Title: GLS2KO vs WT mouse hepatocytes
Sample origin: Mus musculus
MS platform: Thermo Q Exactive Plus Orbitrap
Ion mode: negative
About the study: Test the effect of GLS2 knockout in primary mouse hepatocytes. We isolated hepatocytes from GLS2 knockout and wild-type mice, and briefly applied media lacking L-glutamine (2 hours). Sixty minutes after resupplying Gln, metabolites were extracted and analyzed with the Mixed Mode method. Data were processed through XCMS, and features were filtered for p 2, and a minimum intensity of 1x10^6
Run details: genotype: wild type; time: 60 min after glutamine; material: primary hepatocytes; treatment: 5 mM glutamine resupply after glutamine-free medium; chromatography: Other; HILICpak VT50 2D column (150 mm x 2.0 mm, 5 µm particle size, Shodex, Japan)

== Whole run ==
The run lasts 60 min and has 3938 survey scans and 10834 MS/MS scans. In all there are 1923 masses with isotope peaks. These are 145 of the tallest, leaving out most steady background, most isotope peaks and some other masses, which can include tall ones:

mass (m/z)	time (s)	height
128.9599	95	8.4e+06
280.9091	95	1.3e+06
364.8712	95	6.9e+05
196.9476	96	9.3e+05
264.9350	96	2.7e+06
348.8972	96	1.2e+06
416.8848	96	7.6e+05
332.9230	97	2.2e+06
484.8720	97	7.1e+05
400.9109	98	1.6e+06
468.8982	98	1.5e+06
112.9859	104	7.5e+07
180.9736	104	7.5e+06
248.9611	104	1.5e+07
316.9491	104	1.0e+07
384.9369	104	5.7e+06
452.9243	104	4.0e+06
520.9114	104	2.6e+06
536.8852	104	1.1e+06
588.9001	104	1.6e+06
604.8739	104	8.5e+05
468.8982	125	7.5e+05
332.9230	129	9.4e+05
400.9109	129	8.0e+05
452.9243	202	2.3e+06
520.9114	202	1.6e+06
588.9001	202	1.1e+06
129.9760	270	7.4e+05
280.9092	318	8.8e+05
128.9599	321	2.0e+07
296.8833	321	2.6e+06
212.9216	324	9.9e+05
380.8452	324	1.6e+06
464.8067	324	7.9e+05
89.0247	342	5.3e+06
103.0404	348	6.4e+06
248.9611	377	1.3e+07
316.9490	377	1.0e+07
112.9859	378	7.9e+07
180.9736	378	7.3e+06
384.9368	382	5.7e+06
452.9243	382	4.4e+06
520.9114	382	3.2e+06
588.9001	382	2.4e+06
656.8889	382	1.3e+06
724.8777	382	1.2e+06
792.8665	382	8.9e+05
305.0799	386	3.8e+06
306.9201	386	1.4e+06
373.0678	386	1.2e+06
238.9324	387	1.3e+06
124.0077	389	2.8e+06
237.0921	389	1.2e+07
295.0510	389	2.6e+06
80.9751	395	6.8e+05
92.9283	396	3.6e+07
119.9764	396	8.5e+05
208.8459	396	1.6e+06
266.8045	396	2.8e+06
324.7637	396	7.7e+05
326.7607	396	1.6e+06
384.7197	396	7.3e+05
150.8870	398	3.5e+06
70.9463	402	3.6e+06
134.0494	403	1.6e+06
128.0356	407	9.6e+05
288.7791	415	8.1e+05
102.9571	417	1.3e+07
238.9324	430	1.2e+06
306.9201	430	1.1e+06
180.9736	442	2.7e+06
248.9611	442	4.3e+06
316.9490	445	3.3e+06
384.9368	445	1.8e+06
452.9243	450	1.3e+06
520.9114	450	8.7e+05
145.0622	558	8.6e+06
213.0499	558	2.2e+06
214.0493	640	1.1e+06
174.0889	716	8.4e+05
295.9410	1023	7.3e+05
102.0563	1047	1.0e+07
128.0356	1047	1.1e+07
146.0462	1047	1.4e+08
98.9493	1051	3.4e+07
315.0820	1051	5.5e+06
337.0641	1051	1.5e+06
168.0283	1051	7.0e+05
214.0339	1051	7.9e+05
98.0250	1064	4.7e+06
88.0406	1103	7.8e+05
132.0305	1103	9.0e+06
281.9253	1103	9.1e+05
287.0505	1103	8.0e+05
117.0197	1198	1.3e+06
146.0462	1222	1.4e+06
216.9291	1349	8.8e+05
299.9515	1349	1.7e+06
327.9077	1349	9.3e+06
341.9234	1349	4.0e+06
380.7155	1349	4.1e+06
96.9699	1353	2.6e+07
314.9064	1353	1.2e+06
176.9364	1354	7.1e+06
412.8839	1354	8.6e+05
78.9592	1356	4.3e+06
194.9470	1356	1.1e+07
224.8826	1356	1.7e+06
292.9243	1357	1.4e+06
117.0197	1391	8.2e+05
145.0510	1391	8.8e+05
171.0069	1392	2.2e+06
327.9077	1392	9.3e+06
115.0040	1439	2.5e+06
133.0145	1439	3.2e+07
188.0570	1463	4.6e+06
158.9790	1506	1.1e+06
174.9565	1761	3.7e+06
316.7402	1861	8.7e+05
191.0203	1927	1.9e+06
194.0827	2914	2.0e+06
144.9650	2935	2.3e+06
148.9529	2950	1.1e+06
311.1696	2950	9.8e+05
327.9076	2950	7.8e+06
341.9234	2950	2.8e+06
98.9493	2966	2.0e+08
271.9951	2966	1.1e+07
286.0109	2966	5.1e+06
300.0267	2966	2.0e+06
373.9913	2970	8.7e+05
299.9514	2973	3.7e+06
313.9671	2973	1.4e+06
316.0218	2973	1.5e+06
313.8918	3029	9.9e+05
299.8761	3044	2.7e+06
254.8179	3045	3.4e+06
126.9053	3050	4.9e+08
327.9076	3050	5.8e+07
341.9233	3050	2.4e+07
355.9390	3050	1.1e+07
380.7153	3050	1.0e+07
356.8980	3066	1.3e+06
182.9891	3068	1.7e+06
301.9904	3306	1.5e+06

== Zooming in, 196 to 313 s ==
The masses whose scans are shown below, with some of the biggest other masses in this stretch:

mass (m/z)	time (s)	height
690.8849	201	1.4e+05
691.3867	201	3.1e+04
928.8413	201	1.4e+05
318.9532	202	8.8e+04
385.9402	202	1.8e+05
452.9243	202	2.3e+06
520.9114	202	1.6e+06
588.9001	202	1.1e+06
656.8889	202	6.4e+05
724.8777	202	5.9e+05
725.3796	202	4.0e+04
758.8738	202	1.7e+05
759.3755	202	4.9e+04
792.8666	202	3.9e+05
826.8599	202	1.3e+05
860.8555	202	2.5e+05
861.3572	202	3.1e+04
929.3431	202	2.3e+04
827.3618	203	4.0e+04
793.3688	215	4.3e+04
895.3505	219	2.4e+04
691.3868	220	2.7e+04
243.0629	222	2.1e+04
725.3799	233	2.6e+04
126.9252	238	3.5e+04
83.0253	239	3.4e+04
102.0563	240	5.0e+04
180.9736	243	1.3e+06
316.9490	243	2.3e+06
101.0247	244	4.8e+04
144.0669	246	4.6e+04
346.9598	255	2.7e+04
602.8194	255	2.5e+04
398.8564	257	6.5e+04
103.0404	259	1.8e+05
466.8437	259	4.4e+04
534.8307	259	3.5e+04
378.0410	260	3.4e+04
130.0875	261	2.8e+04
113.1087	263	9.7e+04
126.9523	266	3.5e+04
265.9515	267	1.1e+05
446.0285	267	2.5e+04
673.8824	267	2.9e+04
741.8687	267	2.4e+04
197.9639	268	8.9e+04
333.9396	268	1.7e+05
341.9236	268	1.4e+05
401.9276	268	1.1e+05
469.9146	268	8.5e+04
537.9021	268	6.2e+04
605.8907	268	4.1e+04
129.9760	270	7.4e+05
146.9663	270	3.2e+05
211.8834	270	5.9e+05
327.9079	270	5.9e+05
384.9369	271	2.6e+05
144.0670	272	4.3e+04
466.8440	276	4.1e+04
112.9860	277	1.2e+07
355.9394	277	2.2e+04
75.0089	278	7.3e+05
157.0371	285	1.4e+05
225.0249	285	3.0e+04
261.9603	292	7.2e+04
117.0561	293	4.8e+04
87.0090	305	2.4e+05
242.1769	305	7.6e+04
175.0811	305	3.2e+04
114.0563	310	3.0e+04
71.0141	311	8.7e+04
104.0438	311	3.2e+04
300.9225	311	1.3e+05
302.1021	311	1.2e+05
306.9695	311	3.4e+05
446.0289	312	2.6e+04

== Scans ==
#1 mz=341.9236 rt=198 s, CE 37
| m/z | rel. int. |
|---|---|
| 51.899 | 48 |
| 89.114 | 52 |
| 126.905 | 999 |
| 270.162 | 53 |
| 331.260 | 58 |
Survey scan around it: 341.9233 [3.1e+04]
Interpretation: Likely inorganic or metal-containing ion.

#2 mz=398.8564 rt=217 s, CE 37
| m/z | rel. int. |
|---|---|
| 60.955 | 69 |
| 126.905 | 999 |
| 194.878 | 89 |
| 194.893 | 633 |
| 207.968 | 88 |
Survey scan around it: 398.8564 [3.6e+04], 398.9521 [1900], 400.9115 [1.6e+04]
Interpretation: Likely inorganic or metal-containing ion.

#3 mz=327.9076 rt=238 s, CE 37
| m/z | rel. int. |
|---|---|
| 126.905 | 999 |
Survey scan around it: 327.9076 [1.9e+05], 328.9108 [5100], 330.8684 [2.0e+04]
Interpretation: Likely inorganic or metal-containing ion.

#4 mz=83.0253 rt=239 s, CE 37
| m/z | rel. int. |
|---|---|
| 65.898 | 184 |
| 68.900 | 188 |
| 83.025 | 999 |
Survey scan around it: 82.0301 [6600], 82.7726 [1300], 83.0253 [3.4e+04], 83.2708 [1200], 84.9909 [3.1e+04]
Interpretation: The ion is C3H3N2O-. Possibly formed in the source.

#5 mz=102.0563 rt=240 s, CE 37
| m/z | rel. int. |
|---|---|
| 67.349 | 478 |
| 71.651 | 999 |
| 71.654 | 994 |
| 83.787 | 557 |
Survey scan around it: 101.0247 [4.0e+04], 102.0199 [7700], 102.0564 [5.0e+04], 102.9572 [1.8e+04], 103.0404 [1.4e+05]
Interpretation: Ion formula probably C4H8NO2-. A better scan would help confirm this. Much of the strong signal is not assigned to this ion.

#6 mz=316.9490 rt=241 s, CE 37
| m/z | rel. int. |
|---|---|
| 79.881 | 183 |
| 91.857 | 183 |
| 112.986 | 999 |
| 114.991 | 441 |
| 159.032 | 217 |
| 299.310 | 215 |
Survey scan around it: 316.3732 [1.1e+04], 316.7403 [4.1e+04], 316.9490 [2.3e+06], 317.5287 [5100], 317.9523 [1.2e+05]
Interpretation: Probably not a sample metabolite as such: salt cluster ion, C5HO6F6Na2-. A better scan would help confirm this.

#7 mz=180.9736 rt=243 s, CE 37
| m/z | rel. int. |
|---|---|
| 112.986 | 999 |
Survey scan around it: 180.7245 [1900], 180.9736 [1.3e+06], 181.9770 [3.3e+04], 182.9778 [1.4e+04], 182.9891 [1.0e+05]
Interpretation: Likely inorganic or metal-containing ion. A better scan would help confirm this.

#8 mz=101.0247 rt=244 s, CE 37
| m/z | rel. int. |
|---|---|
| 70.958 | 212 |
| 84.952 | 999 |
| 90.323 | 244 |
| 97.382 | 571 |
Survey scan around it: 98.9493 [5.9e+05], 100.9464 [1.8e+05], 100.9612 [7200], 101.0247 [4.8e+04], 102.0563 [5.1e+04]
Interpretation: The ion is C4H5O3-. A better scan would help confirm this. The spectrum may be mixed.

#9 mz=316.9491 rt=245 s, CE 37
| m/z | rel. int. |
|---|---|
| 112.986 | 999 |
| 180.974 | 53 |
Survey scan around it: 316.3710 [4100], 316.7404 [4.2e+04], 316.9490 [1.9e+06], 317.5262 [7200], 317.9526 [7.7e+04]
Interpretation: Probably not a sample metabolite as such: salt cluster ion, C5HO6F6Na2-. A better scan would help confirm this.

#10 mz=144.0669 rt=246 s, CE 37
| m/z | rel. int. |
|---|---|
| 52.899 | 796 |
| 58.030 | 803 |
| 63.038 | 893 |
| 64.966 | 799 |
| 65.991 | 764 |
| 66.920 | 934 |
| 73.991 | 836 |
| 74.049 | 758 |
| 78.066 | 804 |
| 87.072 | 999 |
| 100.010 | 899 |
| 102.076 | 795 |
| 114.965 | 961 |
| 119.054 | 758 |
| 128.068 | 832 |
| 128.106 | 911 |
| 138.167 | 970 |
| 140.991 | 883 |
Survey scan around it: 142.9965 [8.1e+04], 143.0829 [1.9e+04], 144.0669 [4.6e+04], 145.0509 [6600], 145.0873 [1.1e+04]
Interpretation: Ion formula probably C6H10NO3-. Much of the strong signal is not assigned to this ion.

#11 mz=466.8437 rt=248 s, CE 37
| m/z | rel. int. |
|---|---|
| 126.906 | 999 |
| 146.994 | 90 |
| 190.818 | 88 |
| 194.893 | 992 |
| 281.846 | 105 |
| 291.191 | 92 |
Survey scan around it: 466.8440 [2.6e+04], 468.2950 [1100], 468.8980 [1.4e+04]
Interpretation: Likely inorganic or metal-containing ion.

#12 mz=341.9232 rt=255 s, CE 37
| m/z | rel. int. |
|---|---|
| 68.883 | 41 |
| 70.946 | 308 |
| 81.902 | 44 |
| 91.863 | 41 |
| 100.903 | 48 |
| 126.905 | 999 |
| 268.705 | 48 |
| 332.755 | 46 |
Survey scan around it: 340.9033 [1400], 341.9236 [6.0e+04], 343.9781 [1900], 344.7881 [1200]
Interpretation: Likely inorganic or metal-containing ion.

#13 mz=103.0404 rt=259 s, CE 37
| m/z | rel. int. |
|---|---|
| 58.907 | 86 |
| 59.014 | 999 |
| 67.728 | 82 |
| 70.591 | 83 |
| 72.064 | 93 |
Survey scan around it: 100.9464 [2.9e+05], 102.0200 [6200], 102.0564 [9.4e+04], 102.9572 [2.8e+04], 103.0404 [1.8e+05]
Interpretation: The ion is C4H7O3-.
Fragment ions:
  59.014 C2H3O2- loss of C2H4O

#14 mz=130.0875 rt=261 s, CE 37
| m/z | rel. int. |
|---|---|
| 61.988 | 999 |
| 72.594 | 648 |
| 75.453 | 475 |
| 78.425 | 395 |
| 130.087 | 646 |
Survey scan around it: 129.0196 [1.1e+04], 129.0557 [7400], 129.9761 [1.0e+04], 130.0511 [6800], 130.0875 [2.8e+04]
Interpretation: The ion is C6H12NO2-. A better scan would help confirm this. Much of the strong signal is not assigned to this ion.

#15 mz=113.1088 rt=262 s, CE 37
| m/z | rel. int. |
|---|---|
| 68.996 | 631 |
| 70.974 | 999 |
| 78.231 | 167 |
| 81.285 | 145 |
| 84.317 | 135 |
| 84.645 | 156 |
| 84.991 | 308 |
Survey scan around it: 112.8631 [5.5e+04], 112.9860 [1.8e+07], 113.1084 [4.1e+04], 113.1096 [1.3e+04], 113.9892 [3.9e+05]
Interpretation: Ion formula probably C6H13N2-. Much of the strong signal is not assigned to this ion. The spectrum may be mixed.

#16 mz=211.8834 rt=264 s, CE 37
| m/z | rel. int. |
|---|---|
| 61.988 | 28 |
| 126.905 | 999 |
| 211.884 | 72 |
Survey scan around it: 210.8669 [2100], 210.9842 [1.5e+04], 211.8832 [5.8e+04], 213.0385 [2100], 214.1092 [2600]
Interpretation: Likely inorganic or metal-containing ion.

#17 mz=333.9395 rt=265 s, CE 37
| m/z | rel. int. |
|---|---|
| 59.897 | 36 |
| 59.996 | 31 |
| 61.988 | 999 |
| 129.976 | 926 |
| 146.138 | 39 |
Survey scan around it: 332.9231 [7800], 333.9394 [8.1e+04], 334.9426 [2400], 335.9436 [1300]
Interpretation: Probably not a sample metabolite as such: salt cluster ion, C4NO7F6Na2-.

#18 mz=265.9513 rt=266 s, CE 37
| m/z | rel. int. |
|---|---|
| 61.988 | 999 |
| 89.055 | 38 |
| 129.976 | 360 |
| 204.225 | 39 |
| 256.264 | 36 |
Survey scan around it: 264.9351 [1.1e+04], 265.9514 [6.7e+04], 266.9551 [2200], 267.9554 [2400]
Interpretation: Probably not a sample metabolite as such: salt cluster ion, C3H3NO9Na3-. A better scan would help confirm this.

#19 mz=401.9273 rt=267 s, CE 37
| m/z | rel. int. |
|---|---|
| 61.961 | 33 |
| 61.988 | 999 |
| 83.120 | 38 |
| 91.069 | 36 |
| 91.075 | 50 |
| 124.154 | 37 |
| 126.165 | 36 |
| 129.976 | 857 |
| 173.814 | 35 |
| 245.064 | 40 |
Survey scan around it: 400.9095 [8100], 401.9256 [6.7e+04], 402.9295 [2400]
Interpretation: Probably not a sample metabolite as such: salt cluster ion, C5H5NO13Na5-.

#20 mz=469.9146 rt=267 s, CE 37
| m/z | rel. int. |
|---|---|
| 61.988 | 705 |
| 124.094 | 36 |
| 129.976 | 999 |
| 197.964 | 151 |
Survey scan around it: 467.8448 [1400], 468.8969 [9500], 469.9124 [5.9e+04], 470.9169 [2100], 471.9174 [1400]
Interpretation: Likely inorganic or metal-containing ion.

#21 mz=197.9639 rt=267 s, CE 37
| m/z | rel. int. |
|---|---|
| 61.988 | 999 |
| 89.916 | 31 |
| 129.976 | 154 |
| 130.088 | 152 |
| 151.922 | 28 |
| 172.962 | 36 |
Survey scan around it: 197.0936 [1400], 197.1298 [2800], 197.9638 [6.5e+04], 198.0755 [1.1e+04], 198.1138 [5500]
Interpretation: Candidate ion formulas, none certain: C4H5ClNO4S- 0.11. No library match.

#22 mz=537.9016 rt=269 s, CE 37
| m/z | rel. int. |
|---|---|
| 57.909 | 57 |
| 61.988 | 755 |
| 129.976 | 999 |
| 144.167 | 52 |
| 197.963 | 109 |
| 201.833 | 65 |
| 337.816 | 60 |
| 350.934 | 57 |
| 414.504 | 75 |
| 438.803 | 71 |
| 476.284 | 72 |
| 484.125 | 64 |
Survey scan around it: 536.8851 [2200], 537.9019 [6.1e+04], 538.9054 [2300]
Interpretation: Likely inorganic or metal-containing ion.

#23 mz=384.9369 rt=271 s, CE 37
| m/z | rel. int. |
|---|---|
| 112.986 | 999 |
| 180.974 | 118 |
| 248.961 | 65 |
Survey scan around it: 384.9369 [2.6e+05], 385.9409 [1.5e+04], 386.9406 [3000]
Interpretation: Probably not a sample metabolite as such: salt cluster ion, C6O6F9Na2-.

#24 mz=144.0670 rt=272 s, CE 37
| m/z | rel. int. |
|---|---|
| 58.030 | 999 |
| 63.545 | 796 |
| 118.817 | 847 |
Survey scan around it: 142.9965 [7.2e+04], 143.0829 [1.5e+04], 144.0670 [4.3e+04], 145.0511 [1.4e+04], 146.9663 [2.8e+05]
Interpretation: The ion is C6H10NO3-. A better scan would help confirm this. Much of the strong signal is not assigned to this ion.

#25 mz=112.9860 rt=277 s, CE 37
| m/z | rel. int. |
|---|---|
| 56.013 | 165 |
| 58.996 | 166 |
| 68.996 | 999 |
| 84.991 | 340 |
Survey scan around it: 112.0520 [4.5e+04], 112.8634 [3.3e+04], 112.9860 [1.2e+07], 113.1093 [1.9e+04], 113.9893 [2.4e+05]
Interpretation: The ion is C2F3O2-. Possibly formed in the source.
Fragment ions:
  68.996 CF3- loss of CO2
  84.991 CF3O- loss of CO

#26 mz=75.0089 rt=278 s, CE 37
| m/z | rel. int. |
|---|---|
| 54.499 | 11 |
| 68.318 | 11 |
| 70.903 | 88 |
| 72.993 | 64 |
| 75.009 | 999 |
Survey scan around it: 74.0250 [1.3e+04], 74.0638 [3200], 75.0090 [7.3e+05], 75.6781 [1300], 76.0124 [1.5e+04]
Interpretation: The ion is C2H3O3-. A better scan would help confirm this.

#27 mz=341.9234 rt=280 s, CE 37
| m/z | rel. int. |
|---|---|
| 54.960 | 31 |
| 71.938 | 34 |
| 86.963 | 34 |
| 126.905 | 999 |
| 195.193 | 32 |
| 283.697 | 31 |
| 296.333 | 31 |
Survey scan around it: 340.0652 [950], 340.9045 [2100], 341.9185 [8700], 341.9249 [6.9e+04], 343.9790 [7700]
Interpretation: Likely inorganic or metal-containing ion.

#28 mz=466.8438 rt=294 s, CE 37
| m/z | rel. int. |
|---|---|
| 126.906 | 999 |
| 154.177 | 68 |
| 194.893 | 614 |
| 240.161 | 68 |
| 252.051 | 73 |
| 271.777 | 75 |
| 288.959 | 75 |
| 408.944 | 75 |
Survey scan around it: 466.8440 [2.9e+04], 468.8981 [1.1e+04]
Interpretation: Likely inorganic or metal-containing ion.

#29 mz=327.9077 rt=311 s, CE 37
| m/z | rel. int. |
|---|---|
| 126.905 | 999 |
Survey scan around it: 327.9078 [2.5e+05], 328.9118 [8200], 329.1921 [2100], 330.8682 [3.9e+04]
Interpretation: Likely inorganic or metal-containing ion.

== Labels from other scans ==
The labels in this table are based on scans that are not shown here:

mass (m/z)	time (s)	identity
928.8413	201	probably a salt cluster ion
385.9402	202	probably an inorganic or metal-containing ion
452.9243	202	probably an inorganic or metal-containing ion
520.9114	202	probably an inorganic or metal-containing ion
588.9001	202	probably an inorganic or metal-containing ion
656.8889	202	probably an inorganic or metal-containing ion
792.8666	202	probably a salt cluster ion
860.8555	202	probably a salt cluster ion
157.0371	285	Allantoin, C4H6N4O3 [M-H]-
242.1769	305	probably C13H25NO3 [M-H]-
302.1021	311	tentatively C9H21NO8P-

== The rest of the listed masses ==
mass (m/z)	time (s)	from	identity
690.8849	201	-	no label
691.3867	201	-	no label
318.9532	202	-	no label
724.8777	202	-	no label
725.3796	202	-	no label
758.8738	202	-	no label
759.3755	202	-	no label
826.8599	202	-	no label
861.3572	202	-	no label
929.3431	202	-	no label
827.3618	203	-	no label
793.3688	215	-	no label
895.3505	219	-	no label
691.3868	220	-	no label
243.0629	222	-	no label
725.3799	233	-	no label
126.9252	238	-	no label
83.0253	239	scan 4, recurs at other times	probably C3H3N2O- (perhaps background, or a peak's tail)
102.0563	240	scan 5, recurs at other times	tentatively C4H8NO2- (the spectrum may be mixed) (perhaps background, or a peak's tail)
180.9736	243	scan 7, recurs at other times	probably an inorganic or metal-containing ion (perhaps background, or a peak's tail)
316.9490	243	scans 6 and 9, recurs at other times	probably a salt cluster ion (perhaps background, or a peak's tail)
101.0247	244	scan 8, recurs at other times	probably C4H5O3- (the spectrum may be mixed) (perhaps background, or a peak's tail)
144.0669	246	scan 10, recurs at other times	tentatively C6H10NO3- (the spectrum may be mixed) (perhaps background, or a peak's tail)
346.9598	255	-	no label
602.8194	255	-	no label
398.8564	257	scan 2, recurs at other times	probably an inorganic or metal-containing ion (perhaps background, or a peak's tail)
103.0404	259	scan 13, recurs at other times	C4H7O3- (perhaps background, or a peak's tail)
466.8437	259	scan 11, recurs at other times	probably an inorganic or metal-containing ion (perhaps background, or a peak's tail)
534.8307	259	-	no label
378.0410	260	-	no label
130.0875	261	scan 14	probably C6H12NO2- (the spectrum may be mixed)
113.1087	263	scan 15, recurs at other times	tentatively C6H13N2- (the spectrum may be mixed) (perhaps background, or a peak's tail)
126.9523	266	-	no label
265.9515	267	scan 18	probably a salt cluster ion
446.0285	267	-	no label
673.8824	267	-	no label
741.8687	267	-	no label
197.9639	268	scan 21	no label
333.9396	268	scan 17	probably a salt cluster ion
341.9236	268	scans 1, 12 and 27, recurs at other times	probably an inorganic or metal-containing ion (perhaps background, or a peak's tail)
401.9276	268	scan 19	probably a salt cluster ion
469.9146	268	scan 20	probably an inorganic or metal-containing ion
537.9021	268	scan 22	probably an inorganic or metal-containing ion
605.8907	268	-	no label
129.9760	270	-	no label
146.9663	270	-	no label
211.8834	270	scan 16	probably an inorganic or metal-containing ion
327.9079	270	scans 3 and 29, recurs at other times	probably an inorganic or metal-containing ion (perhaps background, or a peak's tail)
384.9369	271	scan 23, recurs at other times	probably a salt cluster ion (perhaps background, or a peak's tail)
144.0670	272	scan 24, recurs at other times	probably C6H10NO3- (the spectrum may be mixed) (perhaps background, or a peak's tail)
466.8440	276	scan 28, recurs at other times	probably an inorganic or metal-containing ion (perhaps background, or a peak's tail)
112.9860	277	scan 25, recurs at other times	C2F3O2- (perhaps background, or a peak's tail)
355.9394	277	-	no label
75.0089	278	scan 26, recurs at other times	probably C2H3O3- (perhaps background, or a peak's tail)
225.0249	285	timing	probably [M-H+HCOONa]- of the molecule that gives 157.0371 (Allantoin)
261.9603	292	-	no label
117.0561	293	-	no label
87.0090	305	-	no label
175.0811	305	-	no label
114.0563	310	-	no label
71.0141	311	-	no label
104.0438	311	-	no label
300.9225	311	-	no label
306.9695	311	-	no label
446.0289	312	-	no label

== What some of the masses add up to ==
- At 285 s, 2 masses probably come from one molecule, Allantoin (C4H6N4O3): 157.0371 [M-H]- and 225.0249 [M-H+HCOONa]-.